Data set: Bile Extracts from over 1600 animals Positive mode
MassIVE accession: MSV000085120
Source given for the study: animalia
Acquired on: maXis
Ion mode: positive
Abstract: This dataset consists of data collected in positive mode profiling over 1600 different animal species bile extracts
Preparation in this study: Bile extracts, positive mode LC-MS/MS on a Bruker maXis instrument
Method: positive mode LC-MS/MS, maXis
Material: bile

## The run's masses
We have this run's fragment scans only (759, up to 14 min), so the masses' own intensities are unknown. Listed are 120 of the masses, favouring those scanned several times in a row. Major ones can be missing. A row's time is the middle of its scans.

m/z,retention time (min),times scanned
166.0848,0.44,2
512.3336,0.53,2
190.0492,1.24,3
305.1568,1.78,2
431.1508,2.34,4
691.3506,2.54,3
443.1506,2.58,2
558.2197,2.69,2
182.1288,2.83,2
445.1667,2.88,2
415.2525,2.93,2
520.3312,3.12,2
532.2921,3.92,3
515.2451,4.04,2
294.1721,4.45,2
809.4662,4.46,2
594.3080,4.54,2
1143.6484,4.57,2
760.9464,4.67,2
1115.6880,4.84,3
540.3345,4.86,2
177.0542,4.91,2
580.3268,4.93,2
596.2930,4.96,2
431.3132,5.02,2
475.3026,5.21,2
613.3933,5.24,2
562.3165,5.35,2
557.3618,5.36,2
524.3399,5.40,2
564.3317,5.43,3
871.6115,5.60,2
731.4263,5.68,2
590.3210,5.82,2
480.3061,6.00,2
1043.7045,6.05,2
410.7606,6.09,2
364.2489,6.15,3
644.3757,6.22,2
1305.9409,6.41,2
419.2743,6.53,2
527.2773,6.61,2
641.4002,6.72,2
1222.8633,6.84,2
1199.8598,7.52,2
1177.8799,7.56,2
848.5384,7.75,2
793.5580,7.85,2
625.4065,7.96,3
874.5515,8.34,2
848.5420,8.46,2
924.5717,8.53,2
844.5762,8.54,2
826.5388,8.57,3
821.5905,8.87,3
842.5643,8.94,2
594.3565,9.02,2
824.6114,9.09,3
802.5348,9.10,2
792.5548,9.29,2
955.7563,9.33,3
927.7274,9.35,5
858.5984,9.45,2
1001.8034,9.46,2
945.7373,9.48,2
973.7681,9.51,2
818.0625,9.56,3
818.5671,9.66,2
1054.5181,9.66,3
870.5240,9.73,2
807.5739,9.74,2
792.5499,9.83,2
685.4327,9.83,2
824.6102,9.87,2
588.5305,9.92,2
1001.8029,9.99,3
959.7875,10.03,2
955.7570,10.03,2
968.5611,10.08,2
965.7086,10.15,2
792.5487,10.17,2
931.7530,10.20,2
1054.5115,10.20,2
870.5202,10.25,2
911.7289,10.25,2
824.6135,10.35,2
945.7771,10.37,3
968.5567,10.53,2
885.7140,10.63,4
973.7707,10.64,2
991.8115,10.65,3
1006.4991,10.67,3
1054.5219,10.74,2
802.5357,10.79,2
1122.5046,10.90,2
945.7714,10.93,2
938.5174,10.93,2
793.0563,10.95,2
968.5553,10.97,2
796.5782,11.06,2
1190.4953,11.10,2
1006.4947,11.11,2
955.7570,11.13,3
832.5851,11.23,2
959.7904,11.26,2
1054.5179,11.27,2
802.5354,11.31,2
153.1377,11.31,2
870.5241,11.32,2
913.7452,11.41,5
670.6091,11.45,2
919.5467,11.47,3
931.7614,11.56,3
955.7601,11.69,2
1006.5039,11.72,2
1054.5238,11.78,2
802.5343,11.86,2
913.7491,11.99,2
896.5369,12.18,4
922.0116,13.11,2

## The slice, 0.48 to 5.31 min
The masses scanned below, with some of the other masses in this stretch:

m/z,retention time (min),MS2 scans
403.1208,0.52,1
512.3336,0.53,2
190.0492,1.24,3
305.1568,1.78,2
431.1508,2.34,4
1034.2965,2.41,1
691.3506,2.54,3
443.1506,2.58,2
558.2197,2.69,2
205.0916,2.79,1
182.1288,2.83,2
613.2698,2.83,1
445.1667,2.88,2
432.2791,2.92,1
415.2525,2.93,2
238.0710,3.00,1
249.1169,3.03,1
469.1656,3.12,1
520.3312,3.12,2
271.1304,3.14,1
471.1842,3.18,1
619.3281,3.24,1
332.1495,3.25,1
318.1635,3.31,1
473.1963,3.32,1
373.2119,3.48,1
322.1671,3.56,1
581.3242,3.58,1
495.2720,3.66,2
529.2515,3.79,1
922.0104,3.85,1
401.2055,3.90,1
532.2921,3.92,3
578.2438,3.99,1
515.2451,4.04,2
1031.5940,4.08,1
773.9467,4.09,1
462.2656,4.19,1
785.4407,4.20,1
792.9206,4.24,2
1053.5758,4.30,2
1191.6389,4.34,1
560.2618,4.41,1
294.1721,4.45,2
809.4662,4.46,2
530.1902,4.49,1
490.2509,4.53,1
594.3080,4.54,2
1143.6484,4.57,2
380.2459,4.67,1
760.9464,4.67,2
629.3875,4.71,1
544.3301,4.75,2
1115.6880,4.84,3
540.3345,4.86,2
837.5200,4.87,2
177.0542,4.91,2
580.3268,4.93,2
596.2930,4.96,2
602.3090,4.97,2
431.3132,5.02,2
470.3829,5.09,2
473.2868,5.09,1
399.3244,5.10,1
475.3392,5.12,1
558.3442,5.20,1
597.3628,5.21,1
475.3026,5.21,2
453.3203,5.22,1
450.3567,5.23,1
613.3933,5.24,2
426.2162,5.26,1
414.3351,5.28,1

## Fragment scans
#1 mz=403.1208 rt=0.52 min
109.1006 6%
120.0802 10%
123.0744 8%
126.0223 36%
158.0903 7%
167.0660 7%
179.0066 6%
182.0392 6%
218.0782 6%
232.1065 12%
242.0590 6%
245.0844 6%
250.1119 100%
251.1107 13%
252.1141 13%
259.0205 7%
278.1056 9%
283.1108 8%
By mass alone: 120.0802 C8H10N+, 109.1006 C8H13+. No confident formula. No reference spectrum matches.

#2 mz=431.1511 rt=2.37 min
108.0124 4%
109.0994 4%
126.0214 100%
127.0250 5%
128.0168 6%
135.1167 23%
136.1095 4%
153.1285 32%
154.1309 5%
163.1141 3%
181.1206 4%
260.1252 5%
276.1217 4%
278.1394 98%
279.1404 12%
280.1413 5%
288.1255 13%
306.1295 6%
Best ion formula, uncertain: C15H23N6O9+. This ion alone may not settle the call.

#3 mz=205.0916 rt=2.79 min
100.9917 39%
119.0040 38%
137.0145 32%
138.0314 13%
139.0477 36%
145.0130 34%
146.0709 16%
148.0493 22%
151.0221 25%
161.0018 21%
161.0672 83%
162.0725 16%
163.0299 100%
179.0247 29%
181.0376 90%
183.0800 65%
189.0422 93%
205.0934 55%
No confident formula. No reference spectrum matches.

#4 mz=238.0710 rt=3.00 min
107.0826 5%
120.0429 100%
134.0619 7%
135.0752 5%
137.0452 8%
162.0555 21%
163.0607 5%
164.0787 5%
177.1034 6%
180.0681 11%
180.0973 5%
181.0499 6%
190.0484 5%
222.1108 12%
Best ion formula, uncertain: C11H12NO5+.

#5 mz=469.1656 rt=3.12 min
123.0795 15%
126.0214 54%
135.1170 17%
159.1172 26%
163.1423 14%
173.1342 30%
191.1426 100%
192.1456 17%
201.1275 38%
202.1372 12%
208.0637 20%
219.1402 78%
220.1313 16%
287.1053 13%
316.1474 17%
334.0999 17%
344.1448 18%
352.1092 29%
By mass alone: 159.1172 C12H15+, 135.1170 C10H15+. No confident formula. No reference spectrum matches.

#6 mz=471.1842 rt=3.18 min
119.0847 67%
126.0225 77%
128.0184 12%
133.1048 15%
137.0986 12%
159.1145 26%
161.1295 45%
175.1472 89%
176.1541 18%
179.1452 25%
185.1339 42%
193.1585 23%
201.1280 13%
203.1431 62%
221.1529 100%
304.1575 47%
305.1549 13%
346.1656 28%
No confident formula. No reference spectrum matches.

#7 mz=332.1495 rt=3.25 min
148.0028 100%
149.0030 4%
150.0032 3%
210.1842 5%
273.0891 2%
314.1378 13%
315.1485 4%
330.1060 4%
Tentative formulas, best first: C13H27NNaO5S+ 0.11. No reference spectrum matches.

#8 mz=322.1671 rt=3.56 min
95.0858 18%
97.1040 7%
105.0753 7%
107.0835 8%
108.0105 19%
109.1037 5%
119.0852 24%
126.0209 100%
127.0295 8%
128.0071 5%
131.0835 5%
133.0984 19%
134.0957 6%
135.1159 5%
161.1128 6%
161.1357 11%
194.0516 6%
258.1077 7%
C14H28NO5S+; most likely C14H27NO5S as [M+H]+. No structure assigned. Confidence 0.79. Class: Fatty Acyls.
Fragment ions: 95.0858 C7H11+; 108.0105 C2H6NO2S+; 119.0852 C9H11+; 126.0209 C2H8NO3S+ loss of C12H20O2; 134.0957 C9H12N+; 135.1159 C10H15+; 161.1357 C9H21S+ loss of C5H7NO5

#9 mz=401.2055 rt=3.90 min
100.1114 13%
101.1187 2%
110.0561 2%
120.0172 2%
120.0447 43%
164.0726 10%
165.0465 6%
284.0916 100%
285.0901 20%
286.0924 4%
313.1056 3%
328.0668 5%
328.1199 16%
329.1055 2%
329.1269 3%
C22H29N2O5+; most likely C22H28N2O5 as [M+H]+. No structure assigned. Confidence 0.93.
Fragment ions: 100.1114 C6H14N+; 120.0447 C7H6NO+; 284.0916 C16H14NO4+ loss of C6H15NO

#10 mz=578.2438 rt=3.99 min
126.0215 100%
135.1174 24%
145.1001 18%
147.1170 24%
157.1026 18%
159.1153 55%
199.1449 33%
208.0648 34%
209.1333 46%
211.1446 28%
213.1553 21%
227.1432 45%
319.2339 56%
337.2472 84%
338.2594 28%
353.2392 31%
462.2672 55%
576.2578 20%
Ion formula C26H44NO9S2+; adduct and structure open. Confidence 0.98. Class: Steroids and steroid derivatives.
Fragment ions: 126.0215 C2H8NO3S+; 135.1174 C10H15+; 145.1001 C11H13+; 147.1170 C11H15+; 208.0648 C7H14NO4S+; 209.1333 C16H17+; 227.1432 C16H19O+; 338.2594 C24H34O+•

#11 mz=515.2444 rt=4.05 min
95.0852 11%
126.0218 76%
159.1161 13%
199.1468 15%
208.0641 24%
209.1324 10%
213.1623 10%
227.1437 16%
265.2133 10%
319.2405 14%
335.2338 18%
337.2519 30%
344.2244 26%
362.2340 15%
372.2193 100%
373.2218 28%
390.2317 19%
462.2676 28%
By mass alone: 159.1161 C12H15+, 95.0852 C7H11+. No confident formula. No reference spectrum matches.

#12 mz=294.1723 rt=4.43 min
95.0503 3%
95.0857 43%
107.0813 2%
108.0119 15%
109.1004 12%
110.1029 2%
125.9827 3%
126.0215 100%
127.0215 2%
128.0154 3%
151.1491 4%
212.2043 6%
A weak lead: FA 11:0 amide of taurine, C13H27NO4S, [M+H]+. Confidence 0.77.
Fragment ions: 95.0857 C7H11+; 108.0119 C2H6NO2S+ loss of C11H22O2; 109.1004 C8H13+; 126.0215 C2H8NO3S+ loss of C11H20O

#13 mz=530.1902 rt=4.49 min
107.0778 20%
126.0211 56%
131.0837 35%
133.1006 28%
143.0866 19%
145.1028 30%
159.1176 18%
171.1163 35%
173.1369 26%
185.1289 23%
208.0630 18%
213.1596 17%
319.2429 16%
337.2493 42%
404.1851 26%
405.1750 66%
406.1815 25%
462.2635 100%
By mass alone: 171.1163 C13H15+, 159.1176 C12H15+, 133.1006 C10H13+. No confident formula. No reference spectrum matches.

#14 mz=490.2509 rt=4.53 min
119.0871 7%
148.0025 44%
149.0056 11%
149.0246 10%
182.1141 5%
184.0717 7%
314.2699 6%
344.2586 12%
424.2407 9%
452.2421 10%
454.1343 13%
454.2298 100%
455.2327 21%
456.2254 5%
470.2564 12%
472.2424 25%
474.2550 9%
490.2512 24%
Precursor loses H2O to 472.2424, 2 H2O to 454.2298. No confident formula. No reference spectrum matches.

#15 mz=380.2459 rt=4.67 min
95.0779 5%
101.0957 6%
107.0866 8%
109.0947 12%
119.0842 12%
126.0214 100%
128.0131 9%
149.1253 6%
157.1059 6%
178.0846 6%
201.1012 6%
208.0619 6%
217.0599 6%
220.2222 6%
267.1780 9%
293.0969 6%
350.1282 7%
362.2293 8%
Best ion formula, uncertain: C18H38NO5S+. Confidence 0.65. Class: Fatty Acyls.
Fragment ions: 101.0957 C6H13O+; 119.0842 C9H11+; 126.0214 C2H8NO3S+; 267.1780 C16H27OS+
Candidates for C18H37NO5S [M+H]+, with the chance of each: 2-(16-hydroxyhexadecanoylamino)ethanesulfonic acid, O=C(CCCCCCCCCCCCCCCO)NCCS(=O)(=O)O, p=0.20; CCCCCCCCCCCCCC(O)CC(=O)NCCS(=O)(=O)O (in silico), p=0.08; other, p=0.72

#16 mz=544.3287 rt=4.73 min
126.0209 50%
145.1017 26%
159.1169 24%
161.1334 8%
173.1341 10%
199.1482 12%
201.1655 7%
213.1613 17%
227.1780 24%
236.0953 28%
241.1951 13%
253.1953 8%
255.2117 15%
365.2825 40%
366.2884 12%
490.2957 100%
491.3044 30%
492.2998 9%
C28H50NO7S+; most likely C28H49NO7S as [M+H]+. No structure assigned. Confidence 0.94.
Fragment ions: 126.0209 C2H8NO3S+; 145.1017 C11H13+; 159.1169 C12H15+; 161.1334 C12H17+; 199.1482 C15H19+; 201.1655 C12H25S+; 227.1780 C17H23+; 236.0953 C9H18NO4S+; 241.1951 C18H25+; 253.1953 C19H25+; 255.2117 C19H27+; 365.2825 C26H37O+; 490.2957 C28H44NO4S+ loss of 3 H2O; 491.3044 C25H47O7S+ loss of C3H3N
Candidates for C28H49NO7S [M+H]+, with the chance of each: CC(CC(C)C1CCC2C3C(O)C(C)C4CC(O)CCC4(C)C3CC(O)C12C)C(=O)NCCS(=O)(=O)O, p=0.11; CC(CCCCC(=O)NCCS(=O)(=O)O)C1CCC2C3C(O)CC4CC(O)CCC4(C)C3CC(O)C12C (in silico), p=0.08; CCC1C(O)C2C3CCC(C(C)CCC(=O)NCCS(=O)(=O)O)C3(C)CC(O)C2C2(C)CCC(O)CC12, p=0.05; CC12CCC(O)CC1CC(O)C1C2CC(O)C2(C)C1CCC2(C)C(C)(C)CCC(=O)NCCS(=O)(=O)O, p=0.03; other, p=0.73

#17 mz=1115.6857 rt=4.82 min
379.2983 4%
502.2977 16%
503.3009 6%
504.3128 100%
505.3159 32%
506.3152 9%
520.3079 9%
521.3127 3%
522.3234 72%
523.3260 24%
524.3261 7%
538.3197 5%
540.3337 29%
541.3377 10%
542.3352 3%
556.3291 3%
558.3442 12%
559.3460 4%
Ion formula C58H103N2O14S2+; adduct and structure open.

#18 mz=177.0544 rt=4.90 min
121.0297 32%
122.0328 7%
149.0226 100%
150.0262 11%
Ion formula C10H9O3+; adduct and structure open. A better scan would help confirm this. Confidence 0.98.
Fragment ions: 149.0226 C8H5O3+ loss of C2H4
Candidates for C10H10O4 [M+H-H2O]+, with the chance of each: Monoethyl phthalate, CCOC(=O)c1ccccc1C(=O)O, p=0.32; other, p=0.68

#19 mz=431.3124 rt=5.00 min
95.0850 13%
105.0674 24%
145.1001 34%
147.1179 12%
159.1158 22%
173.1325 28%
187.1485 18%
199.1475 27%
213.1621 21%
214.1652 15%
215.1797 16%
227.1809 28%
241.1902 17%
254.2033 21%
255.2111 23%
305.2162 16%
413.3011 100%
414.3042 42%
Ion formula C27H43O4+; adduct and structure open. A better scan would help confirm this.

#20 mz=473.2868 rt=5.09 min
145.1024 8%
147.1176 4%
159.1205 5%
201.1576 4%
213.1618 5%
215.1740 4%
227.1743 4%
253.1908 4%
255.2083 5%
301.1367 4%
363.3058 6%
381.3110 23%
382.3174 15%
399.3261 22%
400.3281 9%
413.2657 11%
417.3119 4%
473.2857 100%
Precursor loses C2H4O2 to 413.2657. By mass alone: 147.1176 C11H15+. No confident formula. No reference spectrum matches.

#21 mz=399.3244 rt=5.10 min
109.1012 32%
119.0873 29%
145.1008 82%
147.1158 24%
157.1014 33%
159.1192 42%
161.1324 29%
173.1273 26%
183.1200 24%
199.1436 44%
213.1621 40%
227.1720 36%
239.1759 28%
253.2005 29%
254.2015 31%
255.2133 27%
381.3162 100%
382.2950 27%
Ion formula C27H43O2+; adduct and structure open. May be an in-source fragment. Much of the strong signal is not assigned to this ion.

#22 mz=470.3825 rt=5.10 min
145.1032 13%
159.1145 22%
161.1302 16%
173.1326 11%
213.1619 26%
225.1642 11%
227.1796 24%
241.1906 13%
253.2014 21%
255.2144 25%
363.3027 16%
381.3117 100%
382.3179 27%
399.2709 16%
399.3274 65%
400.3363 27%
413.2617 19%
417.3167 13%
Ion formula C27H52NO5+; adduct and structure open.

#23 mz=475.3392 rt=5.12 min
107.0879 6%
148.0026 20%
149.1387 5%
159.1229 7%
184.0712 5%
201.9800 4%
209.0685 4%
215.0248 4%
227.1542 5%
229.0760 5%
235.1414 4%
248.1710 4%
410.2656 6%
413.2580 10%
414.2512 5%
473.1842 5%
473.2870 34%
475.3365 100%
Ion formula C27H48NaO5+; adduct and structure open. This ion alone may not settle the call.

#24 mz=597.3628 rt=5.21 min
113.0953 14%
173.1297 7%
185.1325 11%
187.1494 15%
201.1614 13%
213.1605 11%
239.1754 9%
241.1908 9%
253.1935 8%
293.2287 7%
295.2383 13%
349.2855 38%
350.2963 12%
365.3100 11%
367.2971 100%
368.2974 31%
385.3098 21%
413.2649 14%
Best ion formula, uncertain: C32H53O10+. This ion alone may not settle the call. Confidence 0.64.
Fragment ions: 113.0953 C7H13O+; 185.1325 C14H17+; 253.1935 C19H25+; 350.2963 C26H38+•; 367.2971 C26H39O+; 385.3098 C26H41O2+

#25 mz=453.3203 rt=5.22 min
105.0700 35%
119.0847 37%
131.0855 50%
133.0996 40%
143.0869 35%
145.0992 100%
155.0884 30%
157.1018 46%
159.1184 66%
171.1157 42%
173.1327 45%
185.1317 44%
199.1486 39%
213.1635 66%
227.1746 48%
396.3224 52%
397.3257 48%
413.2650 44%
Best ion formula, uncertain: C26H45O6+. Much of the strong signal is not assigned to this ion.

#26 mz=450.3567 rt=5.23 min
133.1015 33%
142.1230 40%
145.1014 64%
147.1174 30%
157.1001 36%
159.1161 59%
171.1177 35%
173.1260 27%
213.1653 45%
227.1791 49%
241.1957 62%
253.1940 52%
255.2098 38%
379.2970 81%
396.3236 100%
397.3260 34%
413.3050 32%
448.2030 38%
Ion formula C27H48NO4+; adduct and structure open. Confidence 0.95.
Fragment ions: 133.1015 C10H13+; 142.1230 C8H16NO+; 145.1014 C11H13+; 147.1174 C11H15+; 157.1001 C12H13+; 159.1161 C12H15+; 171.1177 C13H15+; 227.1791 C17H23+; 241.1957 C18H25+; 379.2970 C27H39O+; 396.3236 C27H42NO+ loss of 3 H2O

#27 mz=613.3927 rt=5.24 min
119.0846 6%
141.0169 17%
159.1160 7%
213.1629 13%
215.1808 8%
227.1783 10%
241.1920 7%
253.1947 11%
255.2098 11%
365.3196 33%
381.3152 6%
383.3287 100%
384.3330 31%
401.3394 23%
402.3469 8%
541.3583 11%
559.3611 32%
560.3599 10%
Tentatively cholestane-3,7,12,25-tetrol-3-glucuronide, CC(CCCC(C)(C)O)C1CCC2C3C(O)CC4CC(OC5OC(C(=O)O)C(O)C(O)C5O)CCC4(C)C3CC(O)C12C or a related isomer (C33H56O10, [M+H]+). Confidence 0.50.
Fragment ions: 119.0846 C9H11+; 141.0169 C6H5O4+; 159.1160 C12H15+; 213.1629 C16H21+; 227.1783 C17H23+; 253.1947 C19H25+; 255.2098 C19H27+; 383.3287 C27H43O+; 401.3394 C27H45O2+; 559.3611 C33H51O7+ loss of 3 H2O
Candidates for C33H56O10 [M+H]+, with the chance of each: cholestane-3,7,12,25-tetrol-3-glucuronide, CC(CCCC(C)(C)O)C1CCC2C3C(O)CC4CC(OC5OC(C(=O)O)C(O)C(O)C5O)CCC4(C)C3CC(O)C12C, p=0.19; other, p=0.81

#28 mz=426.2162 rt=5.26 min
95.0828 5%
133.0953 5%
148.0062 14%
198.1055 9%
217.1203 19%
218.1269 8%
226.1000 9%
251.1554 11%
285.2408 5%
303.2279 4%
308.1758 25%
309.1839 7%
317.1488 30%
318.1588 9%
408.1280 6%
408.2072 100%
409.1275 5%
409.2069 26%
Best ion formula, uncertain: C27H28N3O2+. Confidence 0.67.
Fragment ions: 217.1203 C12H15N3O+•; 218.1269 C12H16N3O+; 251.1554 C17H19N2+ loss of C10H9NO2; 308.1758 C19H22N3O+ loss of C8H6O; 309.1839 C21H25O2+ loss of C6H3N3; 318.1588 C20H20N3O+ loss of C7H8O; 408.2072 C27H26N3O+ loss of H2O

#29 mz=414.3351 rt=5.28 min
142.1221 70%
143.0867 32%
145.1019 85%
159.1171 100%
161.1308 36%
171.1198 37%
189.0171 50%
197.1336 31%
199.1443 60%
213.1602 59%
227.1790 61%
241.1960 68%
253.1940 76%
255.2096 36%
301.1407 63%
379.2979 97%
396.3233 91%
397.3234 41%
C27H44NO2+; most likely C27H47NO4 as [M+H-2H2O]+. No structure assigned. Confidence 0.86.
Fragment ions: 142.1221 C8H16NO+; 145.1019 C11H13+; 159.1171 C12H15+; 227.1790 C17H23+ loss of C10H21NO2; 241.1960 C18H25+ loss of C9H19NO2; 253.1940 C19H25+ loss of C8H19NO2; 255.2096 C19H27+ loss of C8H17NO2; 379.2979 C27H39O+ loss of H2O + NH3; 396.3233 C27H42NO+ loss of H2O
Candidates for C27H47NO4 [M+H-2H2O]+, with the chance of each: CC(CCCC(C)C1CCC2C3C(O)CC4CC(O)CCC4(C)C3CC(O)C12C)C(N)=O (in silico), p=0.18; CCC1C(O)C2C(CC(O)C3(C)C(C(C)CC(C)C(N)=O)CCC23)C2(C)CCC(O)CC12, p=0.04; other, p=0.78

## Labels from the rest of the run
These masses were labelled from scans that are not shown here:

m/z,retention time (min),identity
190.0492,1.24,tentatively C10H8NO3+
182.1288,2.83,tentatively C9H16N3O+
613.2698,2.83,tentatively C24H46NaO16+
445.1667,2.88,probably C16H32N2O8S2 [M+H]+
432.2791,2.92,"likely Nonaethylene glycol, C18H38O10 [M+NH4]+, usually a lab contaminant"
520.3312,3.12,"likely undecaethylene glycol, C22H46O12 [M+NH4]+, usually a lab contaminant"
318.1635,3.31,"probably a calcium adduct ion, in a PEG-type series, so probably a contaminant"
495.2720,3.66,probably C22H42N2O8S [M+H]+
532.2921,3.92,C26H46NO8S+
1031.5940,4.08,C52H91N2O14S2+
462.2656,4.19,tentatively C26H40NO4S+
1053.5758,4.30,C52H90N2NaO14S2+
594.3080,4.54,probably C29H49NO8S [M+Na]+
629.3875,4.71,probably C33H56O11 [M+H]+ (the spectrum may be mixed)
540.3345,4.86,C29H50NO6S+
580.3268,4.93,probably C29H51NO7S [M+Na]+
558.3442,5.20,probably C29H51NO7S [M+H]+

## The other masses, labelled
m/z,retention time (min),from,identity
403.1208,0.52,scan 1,unknown
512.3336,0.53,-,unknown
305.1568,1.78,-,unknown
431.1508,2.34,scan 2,tentatively C15H23N6O9+
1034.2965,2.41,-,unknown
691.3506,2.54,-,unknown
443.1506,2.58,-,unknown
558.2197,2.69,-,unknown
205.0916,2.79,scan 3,unknown
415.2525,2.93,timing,"probably [M+H]+ of the molecule that gives 432.2791 (likely Nonaethylene glycol), usually a lab contaminant"
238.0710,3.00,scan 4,tentatively C11H12NO5+
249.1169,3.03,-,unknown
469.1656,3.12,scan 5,unknown
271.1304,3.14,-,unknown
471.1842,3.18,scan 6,unknown
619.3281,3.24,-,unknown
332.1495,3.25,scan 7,unknown
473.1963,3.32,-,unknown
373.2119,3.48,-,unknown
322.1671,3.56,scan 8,probably C14H27NO5S [M+H]+
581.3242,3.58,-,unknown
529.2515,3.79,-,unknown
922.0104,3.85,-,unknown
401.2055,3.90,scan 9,probably C22H28N2O5 [M+H]+
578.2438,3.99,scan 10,C26H44NO9S2+
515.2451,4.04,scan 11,unknown
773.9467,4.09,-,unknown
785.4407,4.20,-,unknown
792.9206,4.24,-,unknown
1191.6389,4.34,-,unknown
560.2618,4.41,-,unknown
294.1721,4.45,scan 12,"tentatively FA 11:0 amide of taurine, C13H27NO4S [M+H]+"
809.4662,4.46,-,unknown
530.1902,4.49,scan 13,unknown
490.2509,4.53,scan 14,unknown
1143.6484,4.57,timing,probably [2M+H]+ of the molecule that gives 594.3080 (C29H49NO8S)
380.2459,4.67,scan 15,tentatively C18H38NO5S+
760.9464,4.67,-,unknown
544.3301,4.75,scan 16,probably C28H49NO7S [M+H]+
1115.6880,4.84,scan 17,probably C58H103N2O14S2+
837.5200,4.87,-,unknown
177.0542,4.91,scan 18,probably C10H9O3+
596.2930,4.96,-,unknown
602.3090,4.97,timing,probably [M+2Na-H]+ of the molecule that gives 580.3268 (C29H51NO7S)
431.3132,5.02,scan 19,probably C27H43O4+
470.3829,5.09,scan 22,probably C27H52NO5+
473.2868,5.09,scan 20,unknown
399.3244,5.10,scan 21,probably C27H43O2+ (the spectrum may be mixed)
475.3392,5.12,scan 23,probably C27H48NaO5+
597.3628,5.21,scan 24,tentatively C32H53O10+
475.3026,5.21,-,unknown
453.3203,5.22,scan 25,tentatively C26H45O6+ (the spectrum may be mixed)
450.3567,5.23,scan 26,C27H48NO4+
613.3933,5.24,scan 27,"tentatively cholestane-3,7,12,25-tetrol-3-glucuronide or an isomer, C33H56O10 [M+H]+"
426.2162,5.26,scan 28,tentatively C27H28N3O2+
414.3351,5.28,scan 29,probably C27H47NO4 [M+H-2H2O]+

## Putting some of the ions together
- At 2.92 min, 2 masses probably come from one molecule, likely Nonaethylene glycol (C18H38O10), usually a lab contaminant: 432.2791 [M+NH4]+ and 415.2525 [M+H]+.
- At 4.54 min, 2 masses probably come from one molecule, C29H49NO8S: 594.3080 [M+Na]+ and 1143.6484 [2M+H]+.
- At 4.93 min, 2 masses probably come from one molecule, C29H51NO7S: 580.3268 [M+Na]+ and 602.3090 [M+2Na-H]+.